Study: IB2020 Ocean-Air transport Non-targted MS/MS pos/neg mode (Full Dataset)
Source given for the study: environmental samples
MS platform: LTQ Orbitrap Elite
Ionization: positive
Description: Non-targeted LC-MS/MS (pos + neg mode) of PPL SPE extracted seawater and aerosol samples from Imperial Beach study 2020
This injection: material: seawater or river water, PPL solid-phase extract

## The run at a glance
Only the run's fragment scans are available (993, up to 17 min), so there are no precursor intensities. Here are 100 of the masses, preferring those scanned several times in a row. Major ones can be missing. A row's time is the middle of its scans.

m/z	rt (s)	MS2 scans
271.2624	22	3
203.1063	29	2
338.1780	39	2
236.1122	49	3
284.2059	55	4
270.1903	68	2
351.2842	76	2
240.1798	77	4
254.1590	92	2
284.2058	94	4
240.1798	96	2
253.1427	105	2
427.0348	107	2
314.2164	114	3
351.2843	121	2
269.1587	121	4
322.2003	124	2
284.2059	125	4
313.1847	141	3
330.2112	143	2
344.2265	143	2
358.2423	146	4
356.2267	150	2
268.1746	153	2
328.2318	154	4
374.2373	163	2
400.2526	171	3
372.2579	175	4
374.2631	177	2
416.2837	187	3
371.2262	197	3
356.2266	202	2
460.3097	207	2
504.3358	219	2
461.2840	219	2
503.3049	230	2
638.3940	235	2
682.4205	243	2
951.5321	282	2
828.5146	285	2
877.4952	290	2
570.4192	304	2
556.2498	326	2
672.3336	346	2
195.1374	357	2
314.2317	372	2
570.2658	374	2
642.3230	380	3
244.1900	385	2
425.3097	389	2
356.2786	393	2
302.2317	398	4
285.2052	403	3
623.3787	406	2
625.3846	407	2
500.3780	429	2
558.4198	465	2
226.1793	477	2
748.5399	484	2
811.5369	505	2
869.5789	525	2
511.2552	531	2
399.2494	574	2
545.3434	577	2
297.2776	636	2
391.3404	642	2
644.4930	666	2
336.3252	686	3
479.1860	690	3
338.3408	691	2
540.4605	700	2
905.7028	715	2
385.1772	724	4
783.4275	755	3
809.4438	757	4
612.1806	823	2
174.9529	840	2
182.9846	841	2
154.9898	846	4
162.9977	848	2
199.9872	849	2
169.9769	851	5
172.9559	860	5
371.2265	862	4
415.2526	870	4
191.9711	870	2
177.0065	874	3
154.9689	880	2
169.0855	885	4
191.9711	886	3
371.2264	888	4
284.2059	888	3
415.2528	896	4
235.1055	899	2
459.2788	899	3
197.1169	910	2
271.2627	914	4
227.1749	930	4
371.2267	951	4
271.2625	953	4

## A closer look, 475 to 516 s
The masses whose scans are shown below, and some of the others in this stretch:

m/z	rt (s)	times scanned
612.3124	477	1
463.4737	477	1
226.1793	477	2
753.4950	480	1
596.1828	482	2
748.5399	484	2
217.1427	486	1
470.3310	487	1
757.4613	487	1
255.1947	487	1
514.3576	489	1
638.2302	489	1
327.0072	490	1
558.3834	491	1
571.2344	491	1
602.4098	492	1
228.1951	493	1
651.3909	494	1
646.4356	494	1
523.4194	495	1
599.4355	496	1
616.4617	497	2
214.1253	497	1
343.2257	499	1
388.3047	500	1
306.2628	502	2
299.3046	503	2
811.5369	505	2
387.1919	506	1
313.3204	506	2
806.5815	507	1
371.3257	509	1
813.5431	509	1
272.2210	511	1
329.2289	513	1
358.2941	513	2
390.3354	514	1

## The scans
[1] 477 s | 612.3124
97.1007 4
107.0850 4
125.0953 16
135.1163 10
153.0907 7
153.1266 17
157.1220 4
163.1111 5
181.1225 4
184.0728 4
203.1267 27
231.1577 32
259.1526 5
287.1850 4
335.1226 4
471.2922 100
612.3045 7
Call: Losses from the precursor: C2H8NO4P to 471.2922. Fragments with one fitting formula: 163.1111 C11H15O+, 153.1266 C10H17O+, 135.1163 C10H15+, 125.0953 C8H13O+. No formula scored well. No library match.

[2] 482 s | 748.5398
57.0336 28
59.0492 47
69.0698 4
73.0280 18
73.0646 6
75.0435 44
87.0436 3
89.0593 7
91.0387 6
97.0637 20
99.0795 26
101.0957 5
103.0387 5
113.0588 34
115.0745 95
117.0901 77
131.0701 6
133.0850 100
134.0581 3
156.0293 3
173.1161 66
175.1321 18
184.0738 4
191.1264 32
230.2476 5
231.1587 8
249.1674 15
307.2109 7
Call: Ion C36H78NO14+, likely [M+NH4]+ of C36H74O14; structure open. (p = 0.78).
Peak assignments: 249.1674 = C12H25O5+ | 191.1264 = C9H19O4+ | 175.1321 = C9H19O3+ | 173.1161 = C9H17O3+ | 133.0850 = C6H13O3+ | 131.0701 = C6H11O3+ | 117.0901 = C6H13O2+ | 115.0745 = C6H11O2+ | 113.0588 = C6H9O2+ | 103.0387 = C4H7O3+ | 101.0957 = C6H13O+ | 99.0795 = C6H11O+ | 97.0637 = C6H9O+ | 91.0387 = C3H7O3+ | 89.0593 = C4H9O2+ | 75.0435 = C3H7O2+ | 73.0646 = C4H9O+ | 73.0280 = C3H5O2+ | 69.0698 = C5H9+ | 59.0492 = C3H7O+ | 57.0336 = C3H5O+

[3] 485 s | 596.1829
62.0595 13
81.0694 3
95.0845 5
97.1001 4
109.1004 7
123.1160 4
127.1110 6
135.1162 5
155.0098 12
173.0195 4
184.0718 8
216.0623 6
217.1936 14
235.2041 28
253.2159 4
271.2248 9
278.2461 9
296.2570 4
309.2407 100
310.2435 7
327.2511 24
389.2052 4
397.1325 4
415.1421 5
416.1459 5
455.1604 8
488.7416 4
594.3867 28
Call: Fragments with one fitting formula: 127.1110 C8H15O+, 109.1004 C8H13+, 62.0595 C2H8NO+. No formula scored well. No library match.

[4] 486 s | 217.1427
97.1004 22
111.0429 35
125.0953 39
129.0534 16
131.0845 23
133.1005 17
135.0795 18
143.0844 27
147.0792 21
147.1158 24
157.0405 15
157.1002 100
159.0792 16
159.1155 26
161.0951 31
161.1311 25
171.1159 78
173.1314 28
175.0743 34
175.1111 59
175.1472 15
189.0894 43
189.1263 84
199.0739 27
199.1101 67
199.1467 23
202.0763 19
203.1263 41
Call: Ion formula C11H21O4+; adduct and structure open. A better scan would help confirm this.

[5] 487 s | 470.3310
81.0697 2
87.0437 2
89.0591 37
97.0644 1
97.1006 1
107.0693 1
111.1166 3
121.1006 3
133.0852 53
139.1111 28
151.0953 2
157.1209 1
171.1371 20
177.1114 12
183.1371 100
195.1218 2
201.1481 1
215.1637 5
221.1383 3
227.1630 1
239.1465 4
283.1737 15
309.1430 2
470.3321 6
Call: Best ion formula, uncertain: C22H48NO9+. This ion alone may not settle the call. (p = 0.71).
Peak assignments: 470.3321 = precursor | 283.1737 = C12H27O7+ (C10H21NO2 lost) | 239.1465 = C10H23O6+ | 183.1371 = C11H19O2+ | 177.1114 = C8H17O4+ | 171.1371 = C10H19O2+ | 139.1111 = C9H15O+ | 133.0852 = C6H13O3+ | 89.0591 = C4H9O2+

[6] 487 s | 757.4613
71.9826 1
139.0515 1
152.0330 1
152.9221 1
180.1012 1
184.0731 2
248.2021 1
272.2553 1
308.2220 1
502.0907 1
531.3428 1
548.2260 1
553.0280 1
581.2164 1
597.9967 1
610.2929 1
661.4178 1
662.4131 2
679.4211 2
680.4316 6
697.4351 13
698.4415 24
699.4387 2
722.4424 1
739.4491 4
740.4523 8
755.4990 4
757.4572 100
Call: Best ion formula, uncertain: C42H65N2O10+. A better scan would help confirm this.

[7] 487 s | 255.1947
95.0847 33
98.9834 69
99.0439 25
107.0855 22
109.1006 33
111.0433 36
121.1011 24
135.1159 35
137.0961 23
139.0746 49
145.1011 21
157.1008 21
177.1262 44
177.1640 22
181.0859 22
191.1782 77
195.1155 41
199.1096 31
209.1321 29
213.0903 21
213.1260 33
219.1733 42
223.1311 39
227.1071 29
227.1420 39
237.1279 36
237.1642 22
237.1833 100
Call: Ion formula C15H27O3+; adduct and structure open.

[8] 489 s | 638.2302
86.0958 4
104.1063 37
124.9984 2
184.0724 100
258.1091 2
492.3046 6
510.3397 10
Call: Fragments with one fitting formula: 104.1063 C5H14NO+. Commonly read as 104.1063 (choline), though other structures fit. Tentative formulas, best first: C30H37N3NaO11+, score 0.24. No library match.

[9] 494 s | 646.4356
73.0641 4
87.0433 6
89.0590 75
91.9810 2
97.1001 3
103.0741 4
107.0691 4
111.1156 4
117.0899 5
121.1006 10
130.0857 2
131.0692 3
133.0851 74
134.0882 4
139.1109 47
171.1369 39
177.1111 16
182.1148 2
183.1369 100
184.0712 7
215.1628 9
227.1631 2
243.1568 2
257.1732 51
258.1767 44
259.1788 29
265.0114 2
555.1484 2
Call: Tentatively CCCCCCCC(=O)OCCOCCOCCOCCOCCOCCOCCOCCOCCOCCOCCO (C30H60O13, [M+NH4]+). (p = 0.67). Likely class: Fatty Acyls. A better scan would help confirm this.
Ranked candidates for C30H60O13 [M+NH4]+: CCCCCCCC(=O)OCCOCCOCCOCCOCCOCCOCCOCCOCCOCCOCCO: 0.67 | CCCCC(CC)C(=O)OCCOCCOCCOCCOCCOCCOCCOCCOCCOCCOCCO: 0.07 | other: 0.26
Peak assignments: 257.1732 = C14H25O4+ | 215.1628 = C12H23O3+ | 183.1369 = C11H19O2+ | 177.1111 = C8H17O4+ | 171.1369 = C10H19O2+ | 139.1109 = C9H15O+ | 133.0851 = C6H13O3+ | 121.1006 = C9H13+ | 117.0899 = C6H13O2+ | 111.1156 = C8H15+ | 89.0590 = C4H9O2+ | 87.0433 = C4H7O2+ | 73.0641 = C4H9O+

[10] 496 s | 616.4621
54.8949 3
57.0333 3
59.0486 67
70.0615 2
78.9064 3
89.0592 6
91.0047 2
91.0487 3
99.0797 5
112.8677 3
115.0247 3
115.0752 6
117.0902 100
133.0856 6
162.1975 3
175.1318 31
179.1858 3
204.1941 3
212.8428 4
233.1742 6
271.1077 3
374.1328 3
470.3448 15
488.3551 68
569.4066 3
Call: Likely PPG (10), CC(O)COC(C)COC(C)COC(C)COC(C)COC(C)COC(C)COC(C)COC(C)COC(C)CO (C30H62O11, [M+NH4]+). (p = 0.85). Likely class: Organooxygen compounds.
Ranked candidates for C30H62O11 [M+NH4]+: PPG (10), CC(O)COC(C)COC(C)COC(C)COC(C)COC(C)COC(C)COC(C)COC(C)COC(C)CO: 0.85 | CC(O)COC(C)COC(C)COC(C)COC(C)COCC(C)OCC(C)OCC(C)OCC(C)OCC(C)O: 0.04 | other: 0.11
Peak assignments: 175.1318 = C9H19O3+ | 133.0856 = C6H13O3+ | 117.0902 = C6H13O2+ | 115.0752 = C6H11O2+ | 99.0797 = C6H11O+ | 89.0592 = C4H9O2+ (piece *COC(C)CO) | 59.0486 = C3H7O+

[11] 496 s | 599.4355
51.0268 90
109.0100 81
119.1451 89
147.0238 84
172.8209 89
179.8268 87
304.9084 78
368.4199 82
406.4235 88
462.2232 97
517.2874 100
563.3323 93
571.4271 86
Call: Best ion formula, uncertain: C30H63O11+. A better scan would help confirm this.

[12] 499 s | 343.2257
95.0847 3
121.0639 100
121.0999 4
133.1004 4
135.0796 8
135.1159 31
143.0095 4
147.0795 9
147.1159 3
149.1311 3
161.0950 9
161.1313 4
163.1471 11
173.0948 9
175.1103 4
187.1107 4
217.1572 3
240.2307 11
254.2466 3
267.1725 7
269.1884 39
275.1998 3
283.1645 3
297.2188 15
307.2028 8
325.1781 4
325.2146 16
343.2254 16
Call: Ion C22H31O3+, likely [M+H]+ of C22H30O3; structure open. (p = 0.96). Likely class: Steroids and steroid derivatives.
Ranked candidates for C22H30O3 [M+H]+: 3-oxo-23,24-bisnorchola-1,4-dien-22-oate, CC(C(=O)O)C1CCC2C3CCC4=CC(=O)C=CC4(C)C3CCC12C: 0.34 | other: 0.66
Peak assignments: 343.2254 = precursor | 325.2146 = C22H29O2+ (H2O lost) | 307.2028 = C22H27O+ (2 H2O lost) | 297.2188 = C21H29O+ (CH2O2 lost) | 269.1884 = C19H25O+ (C3H6O2 lost) | 267.1725 = C19H23O+ (C3H8O2 lost) | 175.1103 = C12H15O+ (C10H16O2 lost) | 173.0948 = C12H13O+ (C10H18O2 lost) | 163.1471 = C12H19+ (C10H12O3 lost) | 161.1313 = C12H17+ (C10H14O3 lost) | 161.0950 = C11H13O+ (C11H18O2 lost) | 147.0795 = C10H11O+ (C12H20O2 lost) | 135.1159 = C10H15+ | 135.0796 = C9H11O+ | 133.1004 = C10H13+ | 121.0639 = C8H9O+

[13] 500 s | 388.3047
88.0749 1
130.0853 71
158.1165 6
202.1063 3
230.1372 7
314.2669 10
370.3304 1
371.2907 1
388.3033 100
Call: Best ion formula, uncertain: C21H42NO5+. (p = 0.90).
Peak assignments: 388.3033 = precursor | 314.2669 = C18H36NO3+ (C3H6O2 lost) | 230.1372 = C11H20NO4+ (C10H22O lost) | 202.1063 = C9H16NO4+ (C12H26O lost) | 158.1165 = C8H16NO2+ | 130.0853 = C6H12NO2+

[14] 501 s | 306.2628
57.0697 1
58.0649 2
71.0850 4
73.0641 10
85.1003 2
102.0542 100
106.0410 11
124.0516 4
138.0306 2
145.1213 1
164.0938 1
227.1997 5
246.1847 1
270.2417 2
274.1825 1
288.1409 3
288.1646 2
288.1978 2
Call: Best ion formula, uncertain: C16H36NO4+. A better scan would help confirm this. (p = 0.71).
Peak assignments: 227.1997 = C14H27O2+ | 102.0542 = C4H8NO2+ | 73.0641 = C4H9O+

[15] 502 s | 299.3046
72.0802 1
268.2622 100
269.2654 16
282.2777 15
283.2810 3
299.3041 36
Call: Tentatively N-[3-(methylamino)propyl]tetradecanamide, CCCCCCCCCCCCCC(=O)NCCCNC or a related isomer (C18H38N2O, [M+H]+). (p = 0.50).
Peak assignments: 299.3041 = precursor | 282.2777 = C18H36NO+ (NH3 lost) | 268.2622 = C17H34NO+ (CH5N lost)

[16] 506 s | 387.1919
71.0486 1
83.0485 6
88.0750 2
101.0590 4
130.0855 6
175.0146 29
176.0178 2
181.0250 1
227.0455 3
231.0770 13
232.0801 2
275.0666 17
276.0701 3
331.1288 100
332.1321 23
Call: Best ion formula, uncertain: C21H27N2O5+. A better scan would help confirm this.

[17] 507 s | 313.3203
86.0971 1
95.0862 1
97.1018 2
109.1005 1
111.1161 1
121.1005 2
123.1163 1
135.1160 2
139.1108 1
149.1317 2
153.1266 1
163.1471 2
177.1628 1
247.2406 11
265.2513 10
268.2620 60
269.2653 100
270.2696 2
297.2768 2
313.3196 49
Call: Ion formula C19H41N2O+; adduct and structure open. A better scan would help confirm this. Much of the strong signal is not assigned to this ion.

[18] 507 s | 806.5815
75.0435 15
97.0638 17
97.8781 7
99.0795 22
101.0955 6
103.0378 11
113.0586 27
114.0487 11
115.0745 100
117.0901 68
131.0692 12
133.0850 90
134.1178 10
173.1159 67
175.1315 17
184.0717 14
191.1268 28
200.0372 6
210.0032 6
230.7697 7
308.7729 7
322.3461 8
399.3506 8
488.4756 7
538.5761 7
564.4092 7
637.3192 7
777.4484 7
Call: Ion C39H84NO15+, likely [M+NH4]+ of C39H80O15; structure open. (p = 0.71).
Peak assignments: 191.1268 = C9H19O4+ | 175.1315 = C9H19O3+ | 173.1159 = C9H17O3+ | 133.0850 = C6H13O3+ | 131.0692 = C6H11O3+ | 117.0901 = C6H13O2+ | 115.0745 = C6H11O2+ | 113.0586 = C6H9O2+ | 103.0378 = C4H7O3+ | 101.0955 = C6H13O+ | 99.0795 = C6H11O+ | 97.0638 = C6H9O+ | 75.0435 = C3H7O2+

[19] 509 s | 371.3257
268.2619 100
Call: Ion formula C21H43N2O3+; adduct and structure open. A better scan would help confirm this. (p = 0.97).
Peak assignments: 268.2619 = C17H34NO+ (C4H9NO2 lost)

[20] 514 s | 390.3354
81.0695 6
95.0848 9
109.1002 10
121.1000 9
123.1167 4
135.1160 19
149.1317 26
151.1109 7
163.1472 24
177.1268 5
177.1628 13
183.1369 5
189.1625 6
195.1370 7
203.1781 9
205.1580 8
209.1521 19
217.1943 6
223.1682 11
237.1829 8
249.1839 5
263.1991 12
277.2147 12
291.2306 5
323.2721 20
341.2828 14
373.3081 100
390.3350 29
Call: Ion formula C25H44NO2+; adduct and structure open. (p = 1.00). Likely class: Steroids and steroid derivatives.
Peak assignments: 390.3350 = precursor | 373.3081 = C25H41O2+ (NH3 lost) | 341.2828 = C24H37O+ | 323.2721 = C24H35+ | 291.2306 = C19H31O2+ (C6H13N lost) | 277.2147 = C18H29O2+ (C7H15N lost) | 263.1991 = C17H27O2+ (C8H17N lost) | 249.1839 = C16H25O2+ (C9H19N lost) | 237.1829 = C15H25O2+ (C10H19N lost) | 223.1682 = C14H23O2+ (C11H21N lost) | 217.1943 = C16H25+ (C9H19NO2 lost) | 209.1521 = C13H21O2+ (C12H23N lost) | 205.1580 = C14H21O+ (C11H23NO lost) | 203.1781 = C15H23+ (C10H21NO2 lost) | 195.1370 = C12H19O2+ (C13H25N lost) | 189.1625 = C14H21+ | 183.1369 = C11H19O2+ | 177.1628 = C13H21+ | 177.1268 = C12H17O+ | 163.1472 = C12H19+ | 151.1109 = C10H15O+ | 149.1317 = C11H17+ | 135.1160 = C10H15+ | 123.1167 = C9H15+ | 121.1000 = C9H13+ | 109.1002 = C8H13+ | 95.0848 = C7H11+ | 81.0695 = C6H9+

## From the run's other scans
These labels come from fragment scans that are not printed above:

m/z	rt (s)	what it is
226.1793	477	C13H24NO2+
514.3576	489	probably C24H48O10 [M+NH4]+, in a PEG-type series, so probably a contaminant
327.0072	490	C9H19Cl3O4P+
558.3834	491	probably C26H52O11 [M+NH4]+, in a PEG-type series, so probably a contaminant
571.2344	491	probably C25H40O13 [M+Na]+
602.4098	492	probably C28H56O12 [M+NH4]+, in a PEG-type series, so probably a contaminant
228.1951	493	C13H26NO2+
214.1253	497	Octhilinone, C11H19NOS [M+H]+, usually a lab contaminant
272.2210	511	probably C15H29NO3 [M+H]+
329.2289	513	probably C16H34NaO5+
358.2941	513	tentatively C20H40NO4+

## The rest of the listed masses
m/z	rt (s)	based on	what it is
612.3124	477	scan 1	no label
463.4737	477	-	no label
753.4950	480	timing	probably [M+Na]+ of the molecule that gives 748.5399 (C36H74O14)
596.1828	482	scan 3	no label
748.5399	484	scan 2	probably C36H74O14 [M+NH4]+
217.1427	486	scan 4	probably C11H21O4+
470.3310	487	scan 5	tentatively C22H48NO9+, in a PEG-type series, so probably a contaminant
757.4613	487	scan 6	tentatively C42H65N2O10+
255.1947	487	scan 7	probably C15H27O3+
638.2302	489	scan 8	no label
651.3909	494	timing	probably [M+Na]+ of the molecule that gives 646.4356 (C30H60O13), usually a lab contaminant
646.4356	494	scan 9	tentatively CCCCCCCC(=O)OCCOCCOCCOCCOCCOCCOCCOCCOCCOCCOCCO, C30H60O13 [M+NH4]+, usually a lab contaminant
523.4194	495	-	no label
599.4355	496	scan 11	tentatively C30H63O11+
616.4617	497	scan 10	likely PPG (10), C30H62O11 [M+NH4]+, usually a lab contaminant
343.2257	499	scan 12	probably C22H30O3 [M+H]+
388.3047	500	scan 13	tentatively C21H42NO5+
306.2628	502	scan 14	tentatively C16H36NO4+
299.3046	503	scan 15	tentatively N-[3-(methylamino)propyl]tetradecanamide or an isomer, C18H38N2O [M+H]+, usually a lab contaminant
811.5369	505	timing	probably [M+Na]+ of the molecule that gives 806.5815 (C39H80O15)
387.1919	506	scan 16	tentatively C21H27N2O5+
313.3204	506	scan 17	probably C19H41N2O+ (the spectrum may be mixed)
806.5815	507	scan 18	probably C39H80O15 [M+NH4]+
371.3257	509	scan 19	probably C21H43N2O3+
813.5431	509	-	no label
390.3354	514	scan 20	C25H44NO2+

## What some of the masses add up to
- At 484 s, 2 masses probably come from one molecule, C36H74O14: 748.5399 [M+NH4]+ and 753.4950 [M+Na]+.
- At 494 s, 2 masses probably come from one molecule, tentatively CCCCCCCC(=O)OCCOCCOCCOCCOCCOCCOCCOCCOCCOCCOCCO (C30H60O13), usually a lab contaminant: 646.4356 [M+NH4]+ and 651.3909 [M+Na]+.
- At 507 s, 2 masses probably come from one molecule, C39H80O15: 806.5815 [M+NH4]+ and 811.5369 [M+Na]+.